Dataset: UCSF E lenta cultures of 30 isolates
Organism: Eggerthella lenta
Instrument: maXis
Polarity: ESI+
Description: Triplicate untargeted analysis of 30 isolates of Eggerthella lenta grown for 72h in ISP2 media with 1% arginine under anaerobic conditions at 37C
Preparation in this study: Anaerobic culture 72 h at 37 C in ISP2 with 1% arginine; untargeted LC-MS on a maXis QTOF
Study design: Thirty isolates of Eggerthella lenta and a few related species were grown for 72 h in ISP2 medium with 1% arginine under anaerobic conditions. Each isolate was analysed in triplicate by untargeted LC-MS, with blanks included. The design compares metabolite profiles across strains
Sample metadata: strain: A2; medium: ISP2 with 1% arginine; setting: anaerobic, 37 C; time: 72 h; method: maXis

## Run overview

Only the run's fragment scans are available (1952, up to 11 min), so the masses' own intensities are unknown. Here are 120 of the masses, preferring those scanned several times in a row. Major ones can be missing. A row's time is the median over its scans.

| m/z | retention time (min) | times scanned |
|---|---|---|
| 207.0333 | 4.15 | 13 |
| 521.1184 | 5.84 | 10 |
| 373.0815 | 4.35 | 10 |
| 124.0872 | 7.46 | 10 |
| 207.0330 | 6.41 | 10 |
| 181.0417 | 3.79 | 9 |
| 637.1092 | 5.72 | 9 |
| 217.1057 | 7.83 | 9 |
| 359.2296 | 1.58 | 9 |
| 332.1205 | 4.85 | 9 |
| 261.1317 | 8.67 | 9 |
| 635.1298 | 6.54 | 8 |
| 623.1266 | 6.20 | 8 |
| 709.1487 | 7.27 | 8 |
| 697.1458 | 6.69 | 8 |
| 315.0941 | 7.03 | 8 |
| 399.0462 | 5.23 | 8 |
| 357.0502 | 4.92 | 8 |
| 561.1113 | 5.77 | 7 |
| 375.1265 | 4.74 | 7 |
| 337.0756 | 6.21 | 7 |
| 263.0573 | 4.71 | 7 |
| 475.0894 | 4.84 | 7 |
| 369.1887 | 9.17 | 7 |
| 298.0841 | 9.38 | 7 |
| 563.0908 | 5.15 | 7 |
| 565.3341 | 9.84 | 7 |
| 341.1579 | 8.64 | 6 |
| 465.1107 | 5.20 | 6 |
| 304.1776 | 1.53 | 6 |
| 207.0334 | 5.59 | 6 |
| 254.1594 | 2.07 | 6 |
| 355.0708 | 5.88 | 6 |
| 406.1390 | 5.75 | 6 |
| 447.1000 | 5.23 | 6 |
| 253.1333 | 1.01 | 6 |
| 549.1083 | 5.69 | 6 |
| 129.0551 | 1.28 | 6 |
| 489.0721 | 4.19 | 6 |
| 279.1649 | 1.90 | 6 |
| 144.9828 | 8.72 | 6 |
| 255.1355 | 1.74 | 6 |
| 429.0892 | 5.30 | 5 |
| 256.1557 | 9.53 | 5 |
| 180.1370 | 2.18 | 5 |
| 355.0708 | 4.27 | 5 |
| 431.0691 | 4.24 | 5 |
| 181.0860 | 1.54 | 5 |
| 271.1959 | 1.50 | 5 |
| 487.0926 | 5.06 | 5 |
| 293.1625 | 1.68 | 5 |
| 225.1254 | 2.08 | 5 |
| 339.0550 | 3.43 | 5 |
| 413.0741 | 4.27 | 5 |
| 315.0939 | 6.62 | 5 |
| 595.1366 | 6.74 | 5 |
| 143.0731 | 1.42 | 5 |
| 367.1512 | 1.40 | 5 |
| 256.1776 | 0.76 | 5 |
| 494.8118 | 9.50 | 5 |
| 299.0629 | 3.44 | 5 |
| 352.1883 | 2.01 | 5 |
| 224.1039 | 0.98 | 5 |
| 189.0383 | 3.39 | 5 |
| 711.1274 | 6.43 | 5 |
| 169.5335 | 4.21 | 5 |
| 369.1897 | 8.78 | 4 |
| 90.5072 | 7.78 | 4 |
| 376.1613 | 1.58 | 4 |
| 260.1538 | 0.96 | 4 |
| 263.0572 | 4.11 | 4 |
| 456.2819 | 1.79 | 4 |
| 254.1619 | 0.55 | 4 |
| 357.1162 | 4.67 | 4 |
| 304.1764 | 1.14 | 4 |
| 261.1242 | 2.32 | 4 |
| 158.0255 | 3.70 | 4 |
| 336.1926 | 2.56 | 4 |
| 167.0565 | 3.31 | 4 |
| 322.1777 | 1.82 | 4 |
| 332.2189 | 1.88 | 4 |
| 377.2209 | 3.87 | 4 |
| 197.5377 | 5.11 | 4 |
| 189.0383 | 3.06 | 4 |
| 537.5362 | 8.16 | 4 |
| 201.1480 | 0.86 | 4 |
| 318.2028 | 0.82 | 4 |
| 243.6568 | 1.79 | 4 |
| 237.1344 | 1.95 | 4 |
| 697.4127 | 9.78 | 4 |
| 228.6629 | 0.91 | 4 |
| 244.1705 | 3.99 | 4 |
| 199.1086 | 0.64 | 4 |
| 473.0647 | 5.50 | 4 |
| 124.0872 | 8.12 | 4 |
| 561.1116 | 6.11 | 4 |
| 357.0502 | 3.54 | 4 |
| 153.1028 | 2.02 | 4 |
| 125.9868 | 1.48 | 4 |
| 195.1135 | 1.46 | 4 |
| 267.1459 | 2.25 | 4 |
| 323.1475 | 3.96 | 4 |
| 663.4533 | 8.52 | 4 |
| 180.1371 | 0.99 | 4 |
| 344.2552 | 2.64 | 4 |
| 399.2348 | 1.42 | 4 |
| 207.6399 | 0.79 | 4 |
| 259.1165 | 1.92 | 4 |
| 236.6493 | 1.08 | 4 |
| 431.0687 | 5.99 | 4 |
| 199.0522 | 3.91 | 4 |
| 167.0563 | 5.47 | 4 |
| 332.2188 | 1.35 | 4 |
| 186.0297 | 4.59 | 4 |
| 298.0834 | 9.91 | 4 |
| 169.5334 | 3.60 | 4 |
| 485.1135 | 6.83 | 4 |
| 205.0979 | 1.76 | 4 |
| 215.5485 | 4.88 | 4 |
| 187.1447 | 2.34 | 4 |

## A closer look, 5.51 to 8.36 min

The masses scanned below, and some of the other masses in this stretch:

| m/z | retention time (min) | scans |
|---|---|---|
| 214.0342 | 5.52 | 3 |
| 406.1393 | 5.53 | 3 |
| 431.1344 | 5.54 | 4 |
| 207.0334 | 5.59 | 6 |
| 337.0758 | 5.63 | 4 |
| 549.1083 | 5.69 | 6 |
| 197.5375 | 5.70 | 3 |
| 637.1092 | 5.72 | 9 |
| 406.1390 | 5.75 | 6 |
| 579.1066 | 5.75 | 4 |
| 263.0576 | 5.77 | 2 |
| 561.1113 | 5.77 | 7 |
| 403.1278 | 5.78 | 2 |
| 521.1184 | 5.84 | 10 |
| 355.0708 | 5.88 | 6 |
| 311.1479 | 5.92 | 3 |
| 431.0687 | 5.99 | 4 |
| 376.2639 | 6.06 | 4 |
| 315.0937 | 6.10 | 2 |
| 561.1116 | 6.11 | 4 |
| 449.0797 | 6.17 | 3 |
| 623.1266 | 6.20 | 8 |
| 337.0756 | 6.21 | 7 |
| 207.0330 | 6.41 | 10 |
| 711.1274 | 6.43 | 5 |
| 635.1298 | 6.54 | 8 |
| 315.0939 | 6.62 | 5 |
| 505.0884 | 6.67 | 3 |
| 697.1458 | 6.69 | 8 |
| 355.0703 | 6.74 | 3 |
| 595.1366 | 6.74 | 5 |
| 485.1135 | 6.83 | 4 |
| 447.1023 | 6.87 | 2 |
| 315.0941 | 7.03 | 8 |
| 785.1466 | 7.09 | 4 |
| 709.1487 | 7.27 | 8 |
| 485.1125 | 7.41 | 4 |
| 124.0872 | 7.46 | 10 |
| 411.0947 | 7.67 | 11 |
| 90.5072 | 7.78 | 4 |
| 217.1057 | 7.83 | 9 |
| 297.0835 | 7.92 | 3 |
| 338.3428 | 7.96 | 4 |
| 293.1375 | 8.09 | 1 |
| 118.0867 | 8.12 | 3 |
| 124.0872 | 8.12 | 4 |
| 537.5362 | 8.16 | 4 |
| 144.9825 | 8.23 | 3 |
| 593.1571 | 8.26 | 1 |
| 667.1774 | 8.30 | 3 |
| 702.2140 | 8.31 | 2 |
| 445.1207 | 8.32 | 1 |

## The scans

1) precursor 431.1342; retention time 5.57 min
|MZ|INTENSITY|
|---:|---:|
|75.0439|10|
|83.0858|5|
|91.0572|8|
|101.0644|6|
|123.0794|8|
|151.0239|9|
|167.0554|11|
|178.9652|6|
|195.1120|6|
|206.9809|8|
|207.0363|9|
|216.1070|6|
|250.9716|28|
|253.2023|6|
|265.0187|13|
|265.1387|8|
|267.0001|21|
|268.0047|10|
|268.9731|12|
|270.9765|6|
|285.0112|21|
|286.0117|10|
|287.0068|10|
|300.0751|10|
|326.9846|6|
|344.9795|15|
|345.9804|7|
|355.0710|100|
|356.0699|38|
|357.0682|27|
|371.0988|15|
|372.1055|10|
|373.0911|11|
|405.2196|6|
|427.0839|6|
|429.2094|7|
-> By mass alone: 83.0858 C6H11+, 75.0439 C3H7O2+.

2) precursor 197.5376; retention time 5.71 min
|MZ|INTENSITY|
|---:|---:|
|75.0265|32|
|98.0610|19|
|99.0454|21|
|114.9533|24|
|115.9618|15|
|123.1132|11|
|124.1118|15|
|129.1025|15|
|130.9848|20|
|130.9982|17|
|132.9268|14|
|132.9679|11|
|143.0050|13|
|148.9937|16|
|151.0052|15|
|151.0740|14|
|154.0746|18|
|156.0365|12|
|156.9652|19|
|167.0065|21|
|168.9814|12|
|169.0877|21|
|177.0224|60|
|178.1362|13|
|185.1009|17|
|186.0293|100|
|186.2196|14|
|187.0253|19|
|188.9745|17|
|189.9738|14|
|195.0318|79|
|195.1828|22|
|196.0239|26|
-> Unassigned.

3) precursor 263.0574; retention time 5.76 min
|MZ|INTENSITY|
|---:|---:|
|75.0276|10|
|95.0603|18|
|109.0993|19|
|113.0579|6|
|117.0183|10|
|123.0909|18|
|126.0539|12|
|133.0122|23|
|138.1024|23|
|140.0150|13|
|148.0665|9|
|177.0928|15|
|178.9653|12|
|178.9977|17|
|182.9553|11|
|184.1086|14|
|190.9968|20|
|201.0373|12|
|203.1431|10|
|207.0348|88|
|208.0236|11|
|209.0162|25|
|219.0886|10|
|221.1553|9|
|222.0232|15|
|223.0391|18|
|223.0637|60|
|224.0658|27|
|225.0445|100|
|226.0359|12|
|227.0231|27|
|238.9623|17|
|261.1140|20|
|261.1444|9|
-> By mass alone: 95.0603 C5H7N2+.

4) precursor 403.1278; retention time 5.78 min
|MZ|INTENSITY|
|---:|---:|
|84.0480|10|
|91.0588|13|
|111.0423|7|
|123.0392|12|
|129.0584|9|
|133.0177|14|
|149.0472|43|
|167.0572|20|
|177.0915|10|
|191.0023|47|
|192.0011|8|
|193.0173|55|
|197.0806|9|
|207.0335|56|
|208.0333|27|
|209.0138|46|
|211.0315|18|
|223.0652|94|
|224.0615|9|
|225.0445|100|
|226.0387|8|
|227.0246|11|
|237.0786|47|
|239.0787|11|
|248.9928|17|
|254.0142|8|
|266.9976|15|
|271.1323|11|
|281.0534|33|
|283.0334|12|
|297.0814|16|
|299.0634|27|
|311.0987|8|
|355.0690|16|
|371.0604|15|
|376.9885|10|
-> Mass differences fit C6H12O6 to 223.0652.

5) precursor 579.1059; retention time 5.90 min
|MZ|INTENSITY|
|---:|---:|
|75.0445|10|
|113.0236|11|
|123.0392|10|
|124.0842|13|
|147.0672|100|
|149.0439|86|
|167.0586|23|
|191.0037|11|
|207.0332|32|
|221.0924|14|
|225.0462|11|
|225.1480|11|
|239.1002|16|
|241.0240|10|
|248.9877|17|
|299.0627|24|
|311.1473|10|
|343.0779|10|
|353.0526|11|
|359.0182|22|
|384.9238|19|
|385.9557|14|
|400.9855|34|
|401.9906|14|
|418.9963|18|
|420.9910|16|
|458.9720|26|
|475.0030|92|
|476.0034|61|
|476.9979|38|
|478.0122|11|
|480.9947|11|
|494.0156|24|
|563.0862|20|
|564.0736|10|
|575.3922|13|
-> By mass alone: 113.0236 C5H5O3+, 75.0445 C3H7O2+.

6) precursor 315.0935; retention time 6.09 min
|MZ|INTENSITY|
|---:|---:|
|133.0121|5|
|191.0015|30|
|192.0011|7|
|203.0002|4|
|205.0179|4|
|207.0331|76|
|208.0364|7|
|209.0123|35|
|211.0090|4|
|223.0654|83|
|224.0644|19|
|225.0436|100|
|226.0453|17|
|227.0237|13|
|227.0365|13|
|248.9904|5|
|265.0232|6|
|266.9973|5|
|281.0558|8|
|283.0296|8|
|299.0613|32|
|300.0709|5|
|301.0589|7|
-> Likely siloxane background ion. Confidence 0.95.

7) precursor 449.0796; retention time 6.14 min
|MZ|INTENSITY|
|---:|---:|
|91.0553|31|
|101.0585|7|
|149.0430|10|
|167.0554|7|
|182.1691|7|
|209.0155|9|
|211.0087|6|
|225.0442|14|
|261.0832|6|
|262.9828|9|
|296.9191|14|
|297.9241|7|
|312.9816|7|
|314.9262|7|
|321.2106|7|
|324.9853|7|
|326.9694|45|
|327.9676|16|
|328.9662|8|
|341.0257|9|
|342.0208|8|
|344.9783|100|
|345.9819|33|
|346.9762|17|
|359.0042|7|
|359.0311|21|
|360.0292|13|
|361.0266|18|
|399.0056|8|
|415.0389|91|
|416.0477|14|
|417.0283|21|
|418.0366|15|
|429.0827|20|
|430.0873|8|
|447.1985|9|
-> Mass differences fit CH5N to 418.0366. By mass alone: 91.0553 C7H7+. Often a marker: 91.0553 (benzyl or tropylium); isomers are possible.

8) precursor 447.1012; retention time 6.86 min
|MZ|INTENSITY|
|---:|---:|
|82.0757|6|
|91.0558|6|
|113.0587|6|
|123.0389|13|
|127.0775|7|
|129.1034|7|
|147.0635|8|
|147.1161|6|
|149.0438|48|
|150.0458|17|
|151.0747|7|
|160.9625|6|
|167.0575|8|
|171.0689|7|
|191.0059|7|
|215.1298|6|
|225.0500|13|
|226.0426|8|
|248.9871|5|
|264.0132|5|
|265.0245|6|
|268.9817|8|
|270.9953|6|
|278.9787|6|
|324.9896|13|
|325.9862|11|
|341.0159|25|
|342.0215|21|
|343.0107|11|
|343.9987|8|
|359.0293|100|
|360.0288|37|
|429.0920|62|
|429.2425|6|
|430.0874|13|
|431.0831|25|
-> Likely siloxane background ion. Confidence 0.95.

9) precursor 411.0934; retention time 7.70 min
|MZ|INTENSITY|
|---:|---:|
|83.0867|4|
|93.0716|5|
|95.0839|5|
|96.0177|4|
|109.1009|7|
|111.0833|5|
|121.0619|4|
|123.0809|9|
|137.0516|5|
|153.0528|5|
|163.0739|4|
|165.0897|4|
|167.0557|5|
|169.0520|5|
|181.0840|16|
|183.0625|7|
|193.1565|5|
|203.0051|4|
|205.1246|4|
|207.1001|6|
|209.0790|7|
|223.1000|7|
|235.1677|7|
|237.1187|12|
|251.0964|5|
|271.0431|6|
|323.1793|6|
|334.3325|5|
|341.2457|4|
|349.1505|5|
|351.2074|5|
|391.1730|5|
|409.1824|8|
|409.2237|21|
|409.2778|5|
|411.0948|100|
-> Tentative composition C20H15F3N2NaO3+. Another ion of the same compound would help confirm this.

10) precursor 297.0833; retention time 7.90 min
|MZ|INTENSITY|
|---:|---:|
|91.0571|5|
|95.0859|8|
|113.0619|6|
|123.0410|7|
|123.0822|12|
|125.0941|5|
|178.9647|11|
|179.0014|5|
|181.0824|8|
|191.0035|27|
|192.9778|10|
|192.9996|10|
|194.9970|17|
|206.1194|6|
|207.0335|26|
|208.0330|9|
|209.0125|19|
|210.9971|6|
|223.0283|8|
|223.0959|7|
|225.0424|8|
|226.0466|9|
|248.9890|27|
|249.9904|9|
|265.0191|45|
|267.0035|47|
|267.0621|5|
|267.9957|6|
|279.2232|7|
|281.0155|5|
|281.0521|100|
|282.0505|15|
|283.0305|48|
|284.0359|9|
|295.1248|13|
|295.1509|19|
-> Likely siloxane background ion. Confidence 0.57.

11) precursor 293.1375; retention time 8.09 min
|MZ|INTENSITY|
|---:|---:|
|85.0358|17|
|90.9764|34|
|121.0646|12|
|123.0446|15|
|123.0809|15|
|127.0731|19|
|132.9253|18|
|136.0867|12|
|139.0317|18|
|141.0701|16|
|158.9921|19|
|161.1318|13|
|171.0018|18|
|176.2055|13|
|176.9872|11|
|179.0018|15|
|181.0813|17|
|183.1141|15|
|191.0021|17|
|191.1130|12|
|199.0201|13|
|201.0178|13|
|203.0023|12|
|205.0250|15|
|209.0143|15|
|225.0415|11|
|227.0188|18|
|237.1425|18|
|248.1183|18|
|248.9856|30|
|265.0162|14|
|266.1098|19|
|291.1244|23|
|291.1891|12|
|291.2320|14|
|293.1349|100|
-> By mass alone: 141.0701 C11H9+, 136.0867 C7H10N3+, 123.0809 C8H11O+, 123.0446 C7H7O2+.

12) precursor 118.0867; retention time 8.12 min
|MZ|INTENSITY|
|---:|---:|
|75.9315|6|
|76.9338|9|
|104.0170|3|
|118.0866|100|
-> Ion formula C5H12NO2+; adduct and structure open.

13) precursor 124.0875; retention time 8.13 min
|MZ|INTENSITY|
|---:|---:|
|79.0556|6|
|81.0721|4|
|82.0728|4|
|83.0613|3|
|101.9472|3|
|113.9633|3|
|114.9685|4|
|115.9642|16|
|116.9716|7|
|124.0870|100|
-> Ion formula C6H10N3+; adduct and structure open. This scan alone may not settle the call.

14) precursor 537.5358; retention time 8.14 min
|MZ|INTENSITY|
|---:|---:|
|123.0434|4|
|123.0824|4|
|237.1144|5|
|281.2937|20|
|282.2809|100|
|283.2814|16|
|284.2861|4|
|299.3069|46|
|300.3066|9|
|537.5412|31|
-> C34H69N2O2+; most likely C34H68N2O2 as [M+H]+. No structure assigned. This scan alone may not settle the call. Confidence 0.83.
Candidates for C34H68N2O2 [M+H]+, with the chance of each:
  N-[2-(hexadecanoylamino)ethyl]hexadecanamide, CCCCCCCCCCCCCCCC(=O)NCCNC(=O)CCCCCCCCCCCCCCC (16%)
  2-hexyl-N-[2-(2-hexyldecanoylamino)ethyl]decanamide, CCCCCCCCC(CCCCCC)C(=O)NCCNC(=O)C(CCCCCC)CCCCCCCC (5%)
  none of these (79%)
Fragment ions:
  m/z 123.0434 C7H7O2+
  m/z 282.2809 C18H36NO+
  m/z 299.3069 C18H39N2O+
  m/z 537.5412 C34H69N2O2+ precursor

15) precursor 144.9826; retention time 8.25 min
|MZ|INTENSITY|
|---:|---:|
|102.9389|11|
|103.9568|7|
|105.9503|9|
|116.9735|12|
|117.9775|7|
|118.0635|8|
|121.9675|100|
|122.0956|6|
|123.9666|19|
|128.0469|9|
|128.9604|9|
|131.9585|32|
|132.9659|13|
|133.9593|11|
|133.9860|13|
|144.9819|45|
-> Likely inorganic or metal-containing ion. Confidence 0.80.

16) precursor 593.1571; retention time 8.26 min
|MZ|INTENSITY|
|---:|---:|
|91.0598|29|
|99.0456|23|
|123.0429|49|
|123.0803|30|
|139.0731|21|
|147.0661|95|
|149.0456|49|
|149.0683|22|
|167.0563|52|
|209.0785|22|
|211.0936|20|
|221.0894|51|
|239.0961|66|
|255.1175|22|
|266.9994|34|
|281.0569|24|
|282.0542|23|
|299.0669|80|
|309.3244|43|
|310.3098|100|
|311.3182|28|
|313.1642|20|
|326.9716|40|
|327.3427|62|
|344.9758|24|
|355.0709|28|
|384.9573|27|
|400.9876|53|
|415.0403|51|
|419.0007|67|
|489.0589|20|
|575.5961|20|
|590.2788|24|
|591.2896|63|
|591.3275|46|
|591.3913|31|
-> Likely siloxane background ion. This scan alone may not settle the call. Confidence 0.93.

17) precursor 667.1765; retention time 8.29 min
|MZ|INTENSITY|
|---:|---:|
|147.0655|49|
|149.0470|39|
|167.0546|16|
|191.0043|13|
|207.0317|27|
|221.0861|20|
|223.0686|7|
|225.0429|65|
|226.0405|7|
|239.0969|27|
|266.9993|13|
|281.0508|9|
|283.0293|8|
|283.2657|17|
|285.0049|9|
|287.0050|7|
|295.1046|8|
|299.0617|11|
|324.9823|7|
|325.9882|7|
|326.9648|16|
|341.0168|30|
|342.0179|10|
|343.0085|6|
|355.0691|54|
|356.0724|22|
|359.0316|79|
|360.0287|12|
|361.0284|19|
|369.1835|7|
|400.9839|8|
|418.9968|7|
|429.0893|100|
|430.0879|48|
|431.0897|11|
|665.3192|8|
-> Likely siloxane background ion. Confidence 0.95.

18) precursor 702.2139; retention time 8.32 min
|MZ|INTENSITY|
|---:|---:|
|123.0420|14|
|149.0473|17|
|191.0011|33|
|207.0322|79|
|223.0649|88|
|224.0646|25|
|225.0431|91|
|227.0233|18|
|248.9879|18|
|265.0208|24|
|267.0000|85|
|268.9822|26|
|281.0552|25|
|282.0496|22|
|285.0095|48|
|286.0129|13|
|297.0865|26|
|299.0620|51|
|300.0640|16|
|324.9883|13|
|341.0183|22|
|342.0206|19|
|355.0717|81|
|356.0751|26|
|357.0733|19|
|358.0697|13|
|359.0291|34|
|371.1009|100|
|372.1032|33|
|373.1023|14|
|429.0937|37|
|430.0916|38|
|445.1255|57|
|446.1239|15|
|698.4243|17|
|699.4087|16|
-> Likely siloxane background ion. Confidence 0.95.

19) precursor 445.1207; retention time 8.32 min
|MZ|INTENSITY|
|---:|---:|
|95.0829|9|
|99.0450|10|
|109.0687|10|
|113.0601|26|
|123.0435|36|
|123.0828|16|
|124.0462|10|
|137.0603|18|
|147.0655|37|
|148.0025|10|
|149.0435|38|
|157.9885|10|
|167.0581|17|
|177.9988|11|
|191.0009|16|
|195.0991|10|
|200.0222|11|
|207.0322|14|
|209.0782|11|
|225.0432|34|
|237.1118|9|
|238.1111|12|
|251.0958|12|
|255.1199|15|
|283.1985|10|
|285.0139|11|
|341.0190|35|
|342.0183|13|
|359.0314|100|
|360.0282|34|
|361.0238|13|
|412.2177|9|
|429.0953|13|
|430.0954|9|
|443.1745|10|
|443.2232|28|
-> Likely siloxane background ion. Confidence 0.69.

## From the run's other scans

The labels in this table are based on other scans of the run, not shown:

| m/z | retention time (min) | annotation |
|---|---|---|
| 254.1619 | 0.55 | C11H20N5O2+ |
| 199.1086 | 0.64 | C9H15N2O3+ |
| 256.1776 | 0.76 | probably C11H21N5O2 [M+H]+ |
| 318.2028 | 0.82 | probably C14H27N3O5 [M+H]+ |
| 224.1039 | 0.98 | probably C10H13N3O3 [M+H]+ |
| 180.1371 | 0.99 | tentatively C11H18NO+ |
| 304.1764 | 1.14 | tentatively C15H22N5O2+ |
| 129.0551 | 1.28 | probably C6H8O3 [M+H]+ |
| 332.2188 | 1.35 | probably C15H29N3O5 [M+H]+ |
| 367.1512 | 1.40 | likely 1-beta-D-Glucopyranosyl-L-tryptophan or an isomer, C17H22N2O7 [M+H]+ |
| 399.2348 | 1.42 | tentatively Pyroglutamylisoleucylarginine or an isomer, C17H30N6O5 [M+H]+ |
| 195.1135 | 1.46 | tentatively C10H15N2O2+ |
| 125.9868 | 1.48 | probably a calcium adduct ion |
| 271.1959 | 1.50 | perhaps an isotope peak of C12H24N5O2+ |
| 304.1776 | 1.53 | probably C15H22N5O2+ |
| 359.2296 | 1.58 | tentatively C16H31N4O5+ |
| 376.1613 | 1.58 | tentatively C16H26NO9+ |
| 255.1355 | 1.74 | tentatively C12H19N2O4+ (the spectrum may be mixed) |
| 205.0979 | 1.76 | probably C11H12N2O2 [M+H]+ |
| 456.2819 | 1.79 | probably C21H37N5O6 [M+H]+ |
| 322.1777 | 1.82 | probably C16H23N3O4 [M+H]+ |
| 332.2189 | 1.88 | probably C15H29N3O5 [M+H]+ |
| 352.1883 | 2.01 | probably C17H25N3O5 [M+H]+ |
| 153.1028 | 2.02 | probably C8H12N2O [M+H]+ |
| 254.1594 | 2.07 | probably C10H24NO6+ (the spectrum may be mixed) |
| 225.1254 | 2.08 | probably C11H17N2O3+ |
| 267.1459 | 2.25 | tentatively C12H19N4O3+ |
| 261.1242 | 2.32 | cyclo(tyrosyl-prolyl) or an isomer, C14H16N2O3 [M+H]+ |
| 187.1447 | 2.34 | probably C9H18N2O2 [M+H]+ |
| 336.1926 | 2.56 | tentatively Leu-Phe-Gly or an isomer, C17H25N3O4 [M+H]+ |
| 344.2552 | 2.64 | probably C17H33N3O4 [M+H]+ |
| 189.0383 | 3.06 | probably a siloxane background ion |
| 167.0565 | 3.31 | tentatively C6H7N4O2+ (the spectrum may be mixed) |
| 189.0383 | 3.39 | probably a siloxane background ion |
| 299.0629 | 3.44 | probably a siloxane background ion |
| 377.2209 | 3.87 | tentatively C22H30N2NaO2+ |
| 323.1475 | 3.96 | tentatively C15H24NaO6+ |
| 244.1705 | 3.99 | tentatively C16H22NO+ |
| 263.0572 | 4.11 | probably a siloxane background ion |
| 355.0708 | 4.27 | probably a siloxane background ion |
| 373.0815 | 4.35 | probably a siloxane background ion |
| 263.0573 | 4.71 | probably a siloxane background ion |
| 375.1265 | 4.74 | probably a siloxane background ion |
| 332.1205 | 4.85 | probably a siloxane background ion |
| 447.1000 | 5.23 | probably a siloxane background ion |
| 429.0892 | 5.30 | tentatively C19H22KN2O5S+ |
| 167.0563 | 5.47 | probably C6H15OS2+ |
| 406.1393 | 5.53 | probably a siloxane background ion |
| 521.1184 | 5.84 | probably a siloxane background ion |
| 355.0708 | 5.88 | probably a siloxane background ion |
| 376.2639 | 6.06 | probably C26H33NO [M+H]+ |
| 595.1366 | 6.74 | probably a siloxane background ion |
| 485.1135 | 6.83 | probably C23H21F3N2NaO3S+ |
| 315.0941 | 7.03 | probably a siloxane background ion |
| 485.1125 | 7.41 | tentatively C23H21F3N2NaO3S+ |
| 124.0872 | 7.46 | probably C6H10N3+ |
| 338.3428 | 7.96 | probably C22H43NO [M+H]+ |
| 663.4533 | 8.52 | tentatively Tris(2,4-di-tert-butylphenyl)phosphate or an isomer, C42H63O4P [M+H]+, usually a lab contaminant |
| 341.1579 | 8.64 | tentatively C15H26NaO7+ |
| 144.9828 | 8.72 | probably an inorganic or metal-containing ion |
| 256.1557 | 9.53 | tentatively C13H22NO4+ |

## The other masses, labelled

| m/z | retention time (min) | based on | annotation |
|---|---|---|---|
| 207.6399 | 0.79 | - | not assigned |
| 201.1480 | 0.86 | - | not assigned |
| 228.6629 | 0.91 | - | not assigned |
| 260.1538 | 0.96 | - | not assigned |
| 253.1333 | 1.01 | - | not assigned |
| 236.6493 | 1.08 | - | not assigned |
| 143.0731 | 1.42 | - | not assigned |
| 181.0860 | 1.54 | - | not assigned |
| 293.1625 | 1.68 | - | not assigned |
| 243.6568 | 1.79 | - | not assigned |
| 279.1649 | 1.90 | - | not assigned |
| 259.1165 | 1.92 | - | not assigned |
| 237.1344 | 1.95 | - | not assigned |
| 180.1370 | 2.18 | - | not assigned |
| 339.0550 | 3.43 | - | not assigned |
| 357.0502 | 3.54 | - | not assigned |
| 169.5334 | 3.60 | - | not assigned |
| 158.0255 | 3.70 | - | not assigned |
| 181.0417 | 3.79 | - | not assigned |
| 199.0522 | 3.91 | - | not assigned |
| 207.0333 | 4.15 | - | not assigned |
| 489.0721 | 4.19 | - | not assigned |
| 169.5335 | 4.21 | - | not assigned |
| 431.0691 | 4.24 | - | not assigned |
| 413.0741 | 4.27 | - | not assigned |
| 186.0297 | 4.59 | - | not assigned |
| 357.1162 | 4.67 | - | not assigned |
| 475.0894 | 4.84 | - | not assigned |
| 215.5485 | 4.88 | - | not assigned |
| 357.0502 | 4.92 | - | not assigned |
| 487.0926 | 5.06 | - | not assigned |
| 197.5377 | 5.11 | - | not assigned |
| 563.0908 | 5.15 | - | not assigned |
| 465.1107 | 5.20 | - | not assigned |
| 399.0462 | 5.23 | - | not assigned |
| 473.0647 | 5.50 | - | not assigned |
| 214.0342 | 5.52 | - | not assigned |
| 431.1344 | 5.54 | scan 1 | not assigned |
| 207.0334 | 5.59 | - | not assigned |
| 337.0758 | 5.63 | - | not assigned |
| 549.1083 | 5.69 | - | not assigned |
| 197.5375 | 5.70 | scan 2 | not assigned |
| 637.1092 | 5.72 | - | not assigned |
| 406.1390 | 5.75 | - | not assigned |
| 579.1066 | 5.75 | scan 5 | not assigned |
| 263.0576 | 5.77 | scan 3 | not assigned |
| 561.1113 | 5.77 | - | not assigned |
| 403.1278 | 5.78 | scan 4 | not assigned |
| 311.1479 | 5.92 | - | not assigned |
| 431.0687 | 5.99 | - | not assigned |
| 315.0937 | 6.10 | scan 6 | probably a siloxane background ion |
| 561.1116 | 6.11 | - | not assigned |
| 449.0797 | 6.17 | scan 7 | not assigned |
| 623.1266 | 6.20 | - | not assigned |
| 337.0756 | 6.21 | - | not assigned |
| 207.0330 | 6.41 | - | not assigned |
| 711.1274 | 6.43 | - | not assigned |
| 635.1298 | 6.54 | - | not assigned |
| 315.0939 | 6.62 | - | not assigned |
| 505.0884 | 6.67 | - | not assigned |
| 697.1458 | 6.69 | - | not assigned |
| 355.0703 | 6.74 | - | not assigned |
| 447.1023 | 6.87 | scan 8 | probably a siloxane background ion |
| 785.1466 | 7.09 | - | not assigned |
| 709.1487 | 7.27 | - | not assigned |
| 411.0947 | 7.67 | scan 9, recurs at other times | tentatively C20H15F3N2NaO3+ (perhaps background, or a peak's tail) |
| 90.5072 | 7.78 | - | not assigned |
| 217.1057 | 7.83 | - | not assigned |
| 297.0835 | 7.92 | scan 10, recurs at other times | probably a siloxane background ion (perhaps background, or a peak's tail) |
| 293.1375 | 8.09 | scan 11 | not assigned |
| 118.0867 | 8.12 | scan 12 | probably C5H12NO2+ |
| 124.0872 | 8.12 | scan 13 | probably C6H10N3+ |
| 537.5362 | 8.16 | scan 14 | probably C34H68N2O2 [M+H]+ |
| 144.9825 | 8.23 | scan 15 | probably an inorganic or metal-containing ion |
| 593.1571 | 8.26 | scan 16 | probably a siloxane background ion |
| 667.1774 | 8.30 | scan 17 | probably a siloxane background ion |
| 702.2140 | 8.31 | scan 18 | probably a siloxane background ion |
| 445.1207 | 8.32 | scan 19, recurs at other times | probably a siloxane background ion (perhaps background, or a peak's tail) |
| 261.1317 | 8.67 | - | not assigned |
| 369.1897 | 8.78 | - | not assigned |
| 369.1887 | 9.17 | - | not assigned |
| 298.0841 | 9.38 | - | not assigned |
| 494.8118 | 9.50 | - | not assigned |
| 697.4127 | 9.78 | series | likely an ethoxylated polymer, one of a series 44.026 Da apart in neutral mass |
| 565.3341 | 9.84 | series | likely an ethoxylated polymer, one of a series 44.026 Da apart in neutral mass |
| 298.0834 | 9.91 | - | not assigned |